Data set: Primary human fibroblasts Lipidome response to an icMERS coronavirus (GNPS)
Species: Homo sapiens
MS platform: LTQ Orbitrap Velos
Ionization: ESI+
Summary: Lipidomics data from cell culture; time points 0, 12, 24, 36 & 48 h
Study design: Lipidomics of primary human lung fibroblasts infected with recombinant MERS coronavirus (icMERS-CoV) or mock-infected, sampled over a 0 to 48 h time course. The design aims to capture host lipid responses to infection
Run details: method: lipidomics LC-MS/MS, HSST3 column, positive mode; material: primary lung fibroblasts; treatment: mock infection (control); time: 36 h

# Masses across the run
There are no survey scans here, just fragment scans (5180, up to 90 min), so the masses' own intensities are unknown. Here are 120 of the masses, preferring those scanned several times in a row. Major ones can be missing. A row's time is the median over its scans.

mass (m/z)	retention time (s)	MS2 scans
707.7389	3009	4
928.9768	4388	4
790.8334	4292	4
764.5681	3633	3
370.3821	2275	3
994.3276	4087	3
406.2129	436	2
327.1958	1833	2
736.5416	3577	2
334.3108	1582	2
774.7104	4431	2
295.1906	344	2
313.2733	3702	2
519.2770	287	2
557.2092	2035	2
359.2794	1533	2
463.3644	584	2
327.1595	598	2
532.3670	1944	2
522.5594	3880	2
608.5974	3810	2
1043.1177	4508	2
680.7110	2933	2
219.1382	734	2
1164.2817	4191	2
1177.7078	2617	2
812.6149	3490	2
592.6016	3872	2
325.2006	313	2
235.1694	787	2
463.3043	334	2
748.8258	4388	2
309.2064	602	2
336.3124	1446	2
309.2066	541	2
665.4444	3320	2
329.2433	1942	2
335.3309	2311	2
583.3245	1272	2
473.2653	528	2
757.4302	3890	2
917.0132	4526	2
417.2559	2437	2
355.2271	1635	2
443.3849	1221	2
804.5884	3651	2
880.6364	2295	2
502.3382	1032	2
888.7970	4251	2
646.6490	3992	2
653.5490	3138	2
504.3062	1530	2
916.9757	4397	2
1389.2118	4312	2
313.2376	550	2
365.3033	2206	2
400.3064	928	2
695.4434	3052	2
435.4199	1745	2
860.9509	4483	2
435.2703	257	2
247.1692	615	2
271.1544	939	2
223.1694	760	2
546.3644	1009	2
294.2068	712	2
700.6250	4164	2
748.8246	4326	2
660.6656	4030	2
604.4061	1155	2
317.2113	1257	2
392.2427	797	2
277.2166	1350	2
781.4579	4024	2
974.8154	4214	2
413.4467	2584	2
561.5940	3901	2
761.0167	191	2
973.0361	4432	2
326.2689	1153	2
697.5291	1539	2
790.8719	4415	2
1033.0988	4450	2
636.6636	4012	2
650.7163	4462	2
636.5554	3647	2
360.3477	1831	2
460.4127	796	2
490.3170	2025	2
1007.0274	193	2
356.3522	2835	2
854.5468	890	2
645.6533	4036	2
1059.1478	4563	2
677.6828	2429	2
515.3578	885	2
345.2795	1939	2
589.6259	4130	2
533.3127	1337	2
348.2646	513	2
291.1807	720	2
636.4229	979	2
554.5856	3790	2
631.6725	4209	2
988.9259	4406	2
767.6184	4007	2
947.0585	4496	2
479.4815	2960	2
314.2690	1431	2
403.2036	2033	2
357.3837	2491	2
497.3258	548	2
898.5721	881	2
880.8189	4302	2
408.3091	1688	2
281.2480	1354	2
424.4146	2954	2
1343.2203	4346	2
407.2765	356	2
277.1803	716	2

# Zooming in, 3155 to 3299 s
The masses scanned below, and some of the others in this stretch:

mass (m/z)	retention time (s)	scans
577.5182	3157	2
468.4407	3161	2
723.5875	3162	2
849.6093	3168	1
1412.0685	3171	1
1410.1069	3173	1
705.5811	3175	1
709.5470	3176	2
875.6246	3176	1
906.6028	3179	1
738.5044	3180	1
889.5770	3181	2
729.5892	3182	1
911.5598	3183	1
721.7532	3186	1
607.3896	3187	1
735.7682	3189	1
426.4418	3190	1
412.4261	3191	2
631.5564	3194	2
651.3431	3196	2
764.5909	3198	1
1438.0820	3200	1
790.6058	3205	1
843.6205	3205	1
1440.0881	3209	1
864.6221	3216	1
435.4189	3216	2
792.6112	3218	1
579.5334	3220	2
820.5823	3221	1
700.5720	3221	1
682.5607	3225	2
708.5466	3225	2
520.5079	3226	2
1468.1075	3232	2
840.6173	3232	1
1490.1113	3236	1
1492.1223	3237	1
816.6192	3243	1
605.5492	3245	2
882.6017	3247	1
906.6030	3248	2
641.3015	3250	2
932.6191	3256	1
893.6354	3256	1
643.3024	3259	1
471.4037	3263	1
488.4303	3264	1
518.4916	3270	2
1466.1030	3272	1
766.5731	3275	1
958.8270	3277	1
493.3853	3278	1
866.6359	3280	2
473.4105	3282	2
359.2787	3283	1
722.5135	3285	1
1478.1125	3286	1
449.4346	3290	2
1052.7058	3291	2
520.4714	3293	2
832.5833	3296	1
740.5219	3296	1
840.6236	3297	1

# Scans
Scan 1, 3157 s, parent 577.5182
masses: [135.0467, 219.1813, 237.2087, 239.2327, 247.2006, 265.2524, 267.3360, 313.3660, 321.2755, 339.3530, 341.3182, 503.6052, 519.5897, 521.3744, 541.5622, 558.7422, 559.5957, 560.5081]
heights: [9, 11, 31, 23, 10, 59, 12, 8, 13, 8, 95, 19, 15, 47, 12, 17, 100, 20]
Best ion formula, uncertain: C37H69O4+.

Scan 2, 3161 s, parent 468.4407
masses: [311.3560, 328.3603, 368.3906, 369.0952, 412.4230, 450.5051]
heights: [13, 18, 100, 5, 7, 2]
Best ion formula, uncertain: C29H58NO3+.

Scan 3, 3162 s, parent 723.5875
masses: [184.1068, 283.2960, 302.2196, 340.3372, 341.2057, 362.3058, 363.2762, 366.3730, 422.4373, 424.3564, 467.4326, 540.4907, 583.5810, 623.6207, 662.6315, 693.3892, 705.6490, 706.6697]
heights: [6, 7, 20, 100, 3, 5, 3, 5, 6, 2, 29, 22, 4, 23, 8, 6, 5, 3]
Best ion formula, uncertain: C42H79N2O7+. This scan alone may not settle the call. Much of the strong signal is not assigned to this ion.

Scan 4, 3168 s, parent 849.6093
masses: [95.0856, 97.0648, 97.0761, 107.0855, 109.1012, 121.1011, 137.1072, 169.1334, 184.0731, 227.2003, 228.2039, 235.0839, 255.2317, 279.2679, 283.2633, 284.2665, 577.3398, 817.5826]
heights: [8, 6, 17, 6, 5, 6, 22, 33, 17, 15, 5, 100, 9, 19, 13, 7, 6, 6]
By mass alone: 137.1072 C8H13N2+, 121.1011 C9H13+, 107.0855 C8H11+, 97.0761 C5H9N2+, 95.0856 C7H11+.

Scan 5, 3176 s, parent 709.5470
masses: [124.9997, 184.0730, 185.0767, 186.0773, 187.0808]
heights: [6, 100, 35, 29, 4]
A weak lead: PC 29:0, C37H74NO8P, [M+NH4]+. This scan alone may not settle the call.

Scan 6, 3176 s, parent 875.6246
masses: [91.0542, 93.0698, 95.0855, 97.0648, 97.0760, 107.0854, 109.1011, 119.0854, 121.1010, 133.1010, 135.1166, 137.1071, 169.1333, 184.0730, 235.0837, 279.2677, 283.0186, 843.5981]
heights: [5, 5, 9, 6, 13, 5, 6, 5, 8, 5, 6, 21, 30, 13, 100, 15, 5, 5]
By mass alone: 137.1071 C8H13N2+, 121.1010 C9H13+, 109.1011 C8H13+, 97.0760 C5H9N2+, 95.0855 C7H11+.

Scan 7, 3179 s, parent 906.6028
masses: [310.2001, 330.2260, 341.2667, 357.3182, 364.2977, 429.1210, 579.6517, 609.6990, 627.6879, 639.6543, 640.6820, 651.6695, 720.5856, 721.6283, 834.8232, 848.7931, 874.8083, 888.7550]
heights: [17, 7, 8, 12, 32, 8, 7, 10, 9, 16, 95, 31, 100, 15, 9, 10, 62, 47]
Best ion formula, uncertain: C47H89NO13P+. Another ion of the same compound would help confirm this.

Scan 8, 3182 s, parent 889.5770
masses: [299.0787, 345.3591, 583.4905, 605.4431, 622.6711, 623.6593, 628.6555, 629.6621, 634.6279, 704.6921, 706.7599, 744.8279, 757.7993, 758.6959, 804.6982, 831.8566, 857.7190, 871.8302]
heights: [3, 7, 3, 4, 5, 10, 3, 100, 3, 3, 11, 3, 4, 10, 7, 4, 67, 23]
Best ion formula, uncertain: C47H86O13P+. This scan alone may not settle the call. Much of the strong signal is not assigned to this ion.

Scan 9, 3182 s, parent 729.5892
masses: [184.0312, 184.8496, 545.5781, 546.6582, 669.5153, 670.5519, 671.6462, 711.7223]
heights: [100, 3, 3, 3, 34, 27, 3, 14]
Likely formula C41H81N2O6P ([M+H]+, ion C41H82N2O6P+). This scan alone may not settle the call.

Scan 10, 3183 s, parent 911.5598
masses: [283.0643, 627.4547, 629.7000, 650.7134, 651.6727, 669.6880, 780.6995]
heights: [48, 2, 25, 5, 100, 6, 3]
Best ion formula, uncertain: C47H85NaO13P+. This scan alone may not settle the call. Much of the strong signal is not assigned to this ion.

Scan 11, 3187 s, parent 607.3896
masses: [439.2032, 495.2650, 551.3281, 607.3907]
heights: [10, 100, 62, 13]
Likely formula C38H55O4P ([M+H]+, ion C38H56O4P+).
Candidates for C38H55O4P [M+H]+, with the chance of each:
CC(C)(C)c1ccc(OP(=O)(Oc2ccc(C(C)(C)C)cc2C(C)(C)C)Oc2ccc(C(C)(C)C)cc2C(C)(C)C)cc1 (in silico): 0.17
(2-tert-butylphenyl) bis(2,4-ditert-butylphenyl) phosphate, CC(C)(C)c1ccc(OP(=O)(Oc2ccccc2C(C)(C)C)Oc2ccc(C(C)(C)C)cc2C(C)(C)C)c(C(C)(C)C)c1: 0.03
other: 0.80

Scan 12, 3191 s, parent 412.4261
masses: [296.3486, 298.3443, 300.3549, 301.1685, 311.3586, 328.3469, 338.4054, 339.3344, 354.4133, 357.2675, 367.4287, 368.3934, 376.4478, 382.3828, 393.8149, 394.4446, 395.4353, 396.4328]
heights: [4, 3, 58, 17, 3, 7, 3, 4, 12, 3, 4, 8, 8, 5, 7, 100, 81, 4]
Best ion formula, uncertain: C25H54N3O+. This scan alone may not settle the call. Much of the strong signal is not assigned to this ion.

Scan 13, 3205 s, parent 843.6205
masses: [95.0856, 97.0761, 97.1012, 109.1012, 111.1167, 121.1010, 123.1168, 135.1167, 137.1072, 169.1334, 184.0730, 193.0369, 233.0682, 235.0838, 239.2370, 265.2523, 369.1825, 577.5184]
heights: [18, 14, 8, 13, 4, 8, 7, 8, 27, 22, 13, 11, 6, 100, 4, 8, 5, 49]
By mass alone: 137.1072 C8H13N2+, 109.1012 C8H13+, 97.1012 C7H13+, 97.0761 C5H9N2+, 95.0856 C7H11+.

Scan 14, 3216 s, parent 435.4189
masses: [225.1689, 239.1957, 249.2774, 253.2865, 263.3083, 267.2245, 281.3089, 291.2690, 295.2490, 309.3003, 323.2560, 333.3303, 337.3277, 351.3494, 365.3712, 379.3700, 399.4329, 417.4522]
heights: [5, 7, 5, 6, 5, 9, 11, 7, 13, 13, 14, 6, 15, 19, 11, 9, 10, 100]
Ion formula C29H55O2+; adduct and structure open. This scan alone may not settle the call. Much of the strong signal is not assigned to this ion.

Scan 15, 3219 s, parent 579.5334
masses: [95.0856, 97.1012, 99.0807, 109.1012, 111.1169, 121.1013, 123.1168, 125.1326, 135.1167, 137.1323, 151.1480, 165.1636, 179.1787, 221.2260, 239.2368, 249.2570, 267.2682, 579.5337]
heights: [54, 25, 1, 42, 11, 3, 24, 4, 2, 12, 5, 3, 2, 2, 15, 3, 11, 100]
Fragments: 109.1012 C8H13+, 97.1012 C7H13+, 95.0856 C7H11+. Best ion formula, uncertain: C37H71O4+.

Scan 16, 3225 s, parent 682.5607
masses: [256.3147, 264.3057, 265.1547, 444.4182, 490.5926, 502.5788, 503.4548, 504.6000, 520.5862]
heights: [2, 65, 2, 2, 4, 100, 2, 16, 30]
Likely inorganic or metal-containing ion.

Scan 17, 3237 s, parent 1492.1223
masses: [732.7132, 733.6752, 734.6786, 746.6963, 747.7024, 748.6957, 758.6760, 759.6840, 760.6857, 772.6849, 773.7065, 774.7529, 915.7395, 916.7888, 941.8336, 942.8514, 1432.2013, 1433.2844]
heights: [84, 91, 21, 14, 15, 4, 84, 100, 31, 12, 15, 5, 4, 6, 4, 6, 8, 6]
Best ion formula, uncertain: C82H161N2O16P2+. Another ion of the same compound would help confirm this. Much of the strong signal is not assigned to this ion.

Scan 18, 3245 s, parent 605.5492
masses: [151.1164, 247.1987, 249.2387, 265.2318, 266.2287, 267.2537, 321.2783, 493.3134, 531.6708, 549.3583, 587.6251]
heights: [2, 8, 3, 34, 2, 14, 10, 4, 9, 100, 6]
Best ion formula, uncertain: C39H73O4+.

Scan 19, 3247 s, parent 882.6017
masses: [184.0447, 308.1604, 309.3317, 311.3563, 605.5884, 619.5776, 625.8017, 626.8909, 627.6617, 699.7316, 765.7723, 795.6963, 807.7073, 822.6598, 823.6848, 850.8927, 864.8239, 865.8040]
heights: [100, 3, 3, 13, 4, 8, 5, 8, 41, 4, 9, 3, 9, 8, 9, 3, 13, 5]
Best ion formula, uncertain: C52H85NO8P+.

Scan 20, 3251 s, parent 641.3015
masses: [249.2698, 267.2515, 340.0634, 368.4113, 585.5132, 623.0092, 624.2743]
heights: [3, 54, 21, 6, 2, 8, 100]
Level 4: C27H46N4O12 | [M+Na]+.

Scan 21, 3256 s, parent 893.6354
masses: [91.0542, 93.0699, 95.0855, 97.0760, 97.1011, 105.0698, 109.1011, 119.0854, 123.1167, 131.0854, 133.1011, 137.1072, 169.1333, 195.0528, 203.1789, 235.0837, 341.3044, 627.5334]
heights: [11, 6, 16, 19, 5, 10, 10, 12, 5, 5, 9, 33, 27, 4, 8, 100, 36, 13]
By mass alone: 137.1072 C8H13N2+, 119.0854 C9H11+, 97.0760 C5H9N2+, 95.0855 C7H11+, 91.0542 C7H7+.

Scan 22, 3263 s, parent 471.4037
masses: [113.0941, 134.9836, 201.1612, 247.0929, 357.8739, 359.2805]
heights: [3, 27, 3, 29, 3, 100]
Best ion formula, uncertain: C28H55O5+.

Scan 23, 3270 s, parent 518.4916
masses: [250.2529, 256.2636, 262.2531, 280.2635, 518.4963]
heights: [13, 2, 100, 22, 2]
Ion formula C34H64NO2+; adduct and structure open.

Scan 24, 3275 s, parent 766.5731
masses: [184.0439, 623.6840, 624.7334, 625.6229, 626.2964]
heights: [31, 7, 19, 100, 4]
Best ion formula, uncertain: C44H81NO7P+. Much of the strong signal is not assigned to this ion.

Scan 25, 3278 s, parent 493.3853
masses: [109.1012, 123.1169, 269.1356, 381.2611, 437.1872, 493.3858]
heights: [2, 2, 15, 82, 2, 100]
Peaks explained: 381.2611 C20H38NaO5+, 269.1356 C12H22NaO5+. Likely formula C28H54O5 ([M+Na]+, ion C28H54NaO5+).
Candidates for C28H54O5 [M+Na]+, with the chance of each:
dioctyl 2-(8-hydroxyoctyl)-2-methylpropanedioate, CCCCCCCCOC(=O)C(C)(CCCCCCCCO)C(=O)OCCCCCCCC: 0.05
2-ethylhexyl 6-[6-(2-ethylhexoxy)-6-oxohexoxy]hexanoate, CCCCC(CC)COC(=O)CCCCCOCCCCCC(=O)OCC(CC)CCCC: 0.05
other: 0.90

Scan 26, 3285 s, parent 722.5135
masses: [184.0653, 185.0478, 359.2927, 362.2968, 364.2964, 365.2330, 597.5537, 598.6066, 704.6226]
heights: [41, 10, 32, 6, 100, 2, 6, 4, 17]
Best ion formula, uncertain: C41H73NO7P+. This scan alone may not settle the call.

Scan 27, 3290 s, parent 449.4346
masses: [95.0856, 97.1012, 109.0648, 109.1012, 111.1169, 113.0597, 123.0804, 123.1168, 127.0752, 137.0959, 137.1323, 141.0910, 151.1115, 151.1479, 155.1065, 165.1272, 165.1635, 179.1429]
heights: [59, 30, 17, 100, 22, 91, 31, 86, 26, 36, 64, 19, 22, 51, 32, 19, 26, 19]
Peaks explained: 137.1323 C10H17+, 123.1168 C9H15+, 113.0597 C6H9O2+, 109.1012 C8H13+. Level 4: C30H57O2+.

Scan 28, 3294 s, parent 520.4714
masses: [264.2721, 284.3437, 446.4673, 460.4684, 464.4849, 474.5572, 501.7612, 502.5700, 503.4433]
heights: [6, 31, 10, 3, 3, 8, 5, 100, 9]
Ion formula C33H62NO3+; adduct and structure open. This scan alone may not settle the call. Much of the strong signal is not assigned to this ion.

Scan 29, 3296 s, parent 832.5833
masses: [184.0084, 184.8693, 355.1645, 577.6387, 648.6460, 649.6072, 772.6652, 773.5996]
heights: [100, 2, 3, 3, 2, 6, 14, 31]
Best ion formula, uncertain: C48H83NO8P+. This scan alone may not settle the call.

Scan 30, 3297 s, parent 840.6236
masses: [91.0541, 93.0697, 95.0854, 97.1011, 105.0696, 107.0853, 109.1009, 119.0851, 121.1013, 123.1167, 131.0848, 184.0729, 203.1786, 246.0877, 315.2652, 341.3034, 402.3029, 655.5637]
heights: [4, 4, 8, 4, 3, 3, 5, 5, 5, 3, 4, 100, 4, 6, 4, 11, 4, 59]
By mass alone: 121.1013 C9H13+, 119.0851 C9H11+, 109.1009 C8H13+, 95.0854 C7H11+.

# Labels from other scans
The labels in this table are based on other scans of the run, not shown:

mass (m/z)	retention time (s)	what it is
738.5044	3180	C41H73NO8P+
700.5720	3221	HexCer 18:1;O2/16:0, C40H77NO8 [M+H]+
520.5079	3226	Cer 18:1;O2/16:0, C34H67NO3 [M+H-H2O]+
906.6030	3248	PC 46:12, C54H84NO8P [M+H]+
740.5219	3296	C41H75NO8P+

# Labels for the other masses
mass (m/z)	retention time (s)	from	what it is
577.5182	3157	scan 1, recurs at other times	tentatively C37H69O4+ (perhaps background, or a peak's tail)
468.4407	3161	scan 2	tentatively C29H58NO3+
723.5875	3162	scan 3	tentatively C42H79N2O7+ (the spectrum may be mixed)
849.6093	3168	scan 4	unlabelled
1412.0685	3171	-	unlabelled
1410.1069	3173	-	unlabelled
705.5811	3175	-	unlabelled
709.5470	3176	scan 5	tentatively PC 29:0, C37H74NO8P [M+NH4]+
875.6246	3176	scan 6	unlabelled
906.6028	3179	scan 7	tentatively C47H89NO13P+
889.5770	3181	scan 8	tentatively C47H86O13P+ (the spectrum may be mixed)
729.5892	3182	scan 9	probably C41H81N2O6P [M+H]+
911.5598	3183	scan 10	tentatively C47H85NaO13P+ (the spectrum may be mixed)
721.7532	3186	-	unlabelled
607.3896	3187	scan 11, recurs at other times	probably C38H55O4P [M+H]+ (perhaps background, or a peak's tail)
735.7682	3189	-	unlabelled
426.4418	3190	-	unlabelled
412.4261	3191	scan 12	tentatively C25H54N3O+ (the spectrum may be mixed)
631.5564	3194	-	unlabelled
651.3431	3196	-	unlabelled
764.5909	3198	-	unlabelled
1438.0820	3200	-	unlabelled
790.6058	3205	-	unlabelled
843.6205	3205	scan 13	unlabelled
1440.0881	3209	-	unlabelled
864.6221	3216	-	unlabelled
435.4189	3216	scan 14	probably C29H55O2+ (the spectrum may be mixed)
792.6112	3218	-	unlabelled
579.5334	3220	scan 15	tentatively C37H71O4+
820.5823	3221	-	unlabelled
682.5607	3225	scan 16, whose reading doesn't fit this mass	unlabelled
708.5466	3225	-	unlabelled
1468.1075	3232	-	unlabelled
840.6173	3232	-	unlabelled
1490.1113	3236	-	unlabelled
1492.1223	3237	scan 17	tentatively C82H161N2O16P2+ (the spectrum may be mixed)
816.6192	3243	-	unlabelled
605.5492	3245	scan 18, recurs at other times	tentatively C39H73O4+ (perhaps background, or a peak's tail)
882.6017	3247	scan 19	tentatively C52H85NO8P+
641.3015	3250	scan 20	probably C27H46N4O12 [M+Na]+
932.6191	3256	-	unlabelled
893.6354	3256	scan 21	unlabelled
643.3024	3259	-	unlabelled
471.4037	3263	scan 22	tentatively C28H55O5+
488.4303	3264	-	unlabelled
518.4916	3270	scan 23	C34H64NO2+
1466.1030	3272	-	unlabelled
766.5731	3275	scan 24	tentatively C44H81NO7P+ (the spectrum may be mixed)
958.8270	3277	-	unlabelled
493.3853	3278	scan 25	probably C28H54O5 [M+Na]+
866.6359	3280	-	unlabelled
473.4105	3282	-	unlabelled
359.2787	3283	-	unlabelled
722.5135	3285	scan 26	tentatively C41H73NO7P+
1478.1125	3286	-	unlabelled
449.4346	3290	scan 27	C30H57O2+
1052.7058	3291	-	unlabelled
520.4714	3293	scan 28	probably C33H62NO3+ (the spectrum may be mixed)
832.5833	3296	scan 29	tentatively C48H83NO8P+
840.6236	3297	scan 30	unlabelled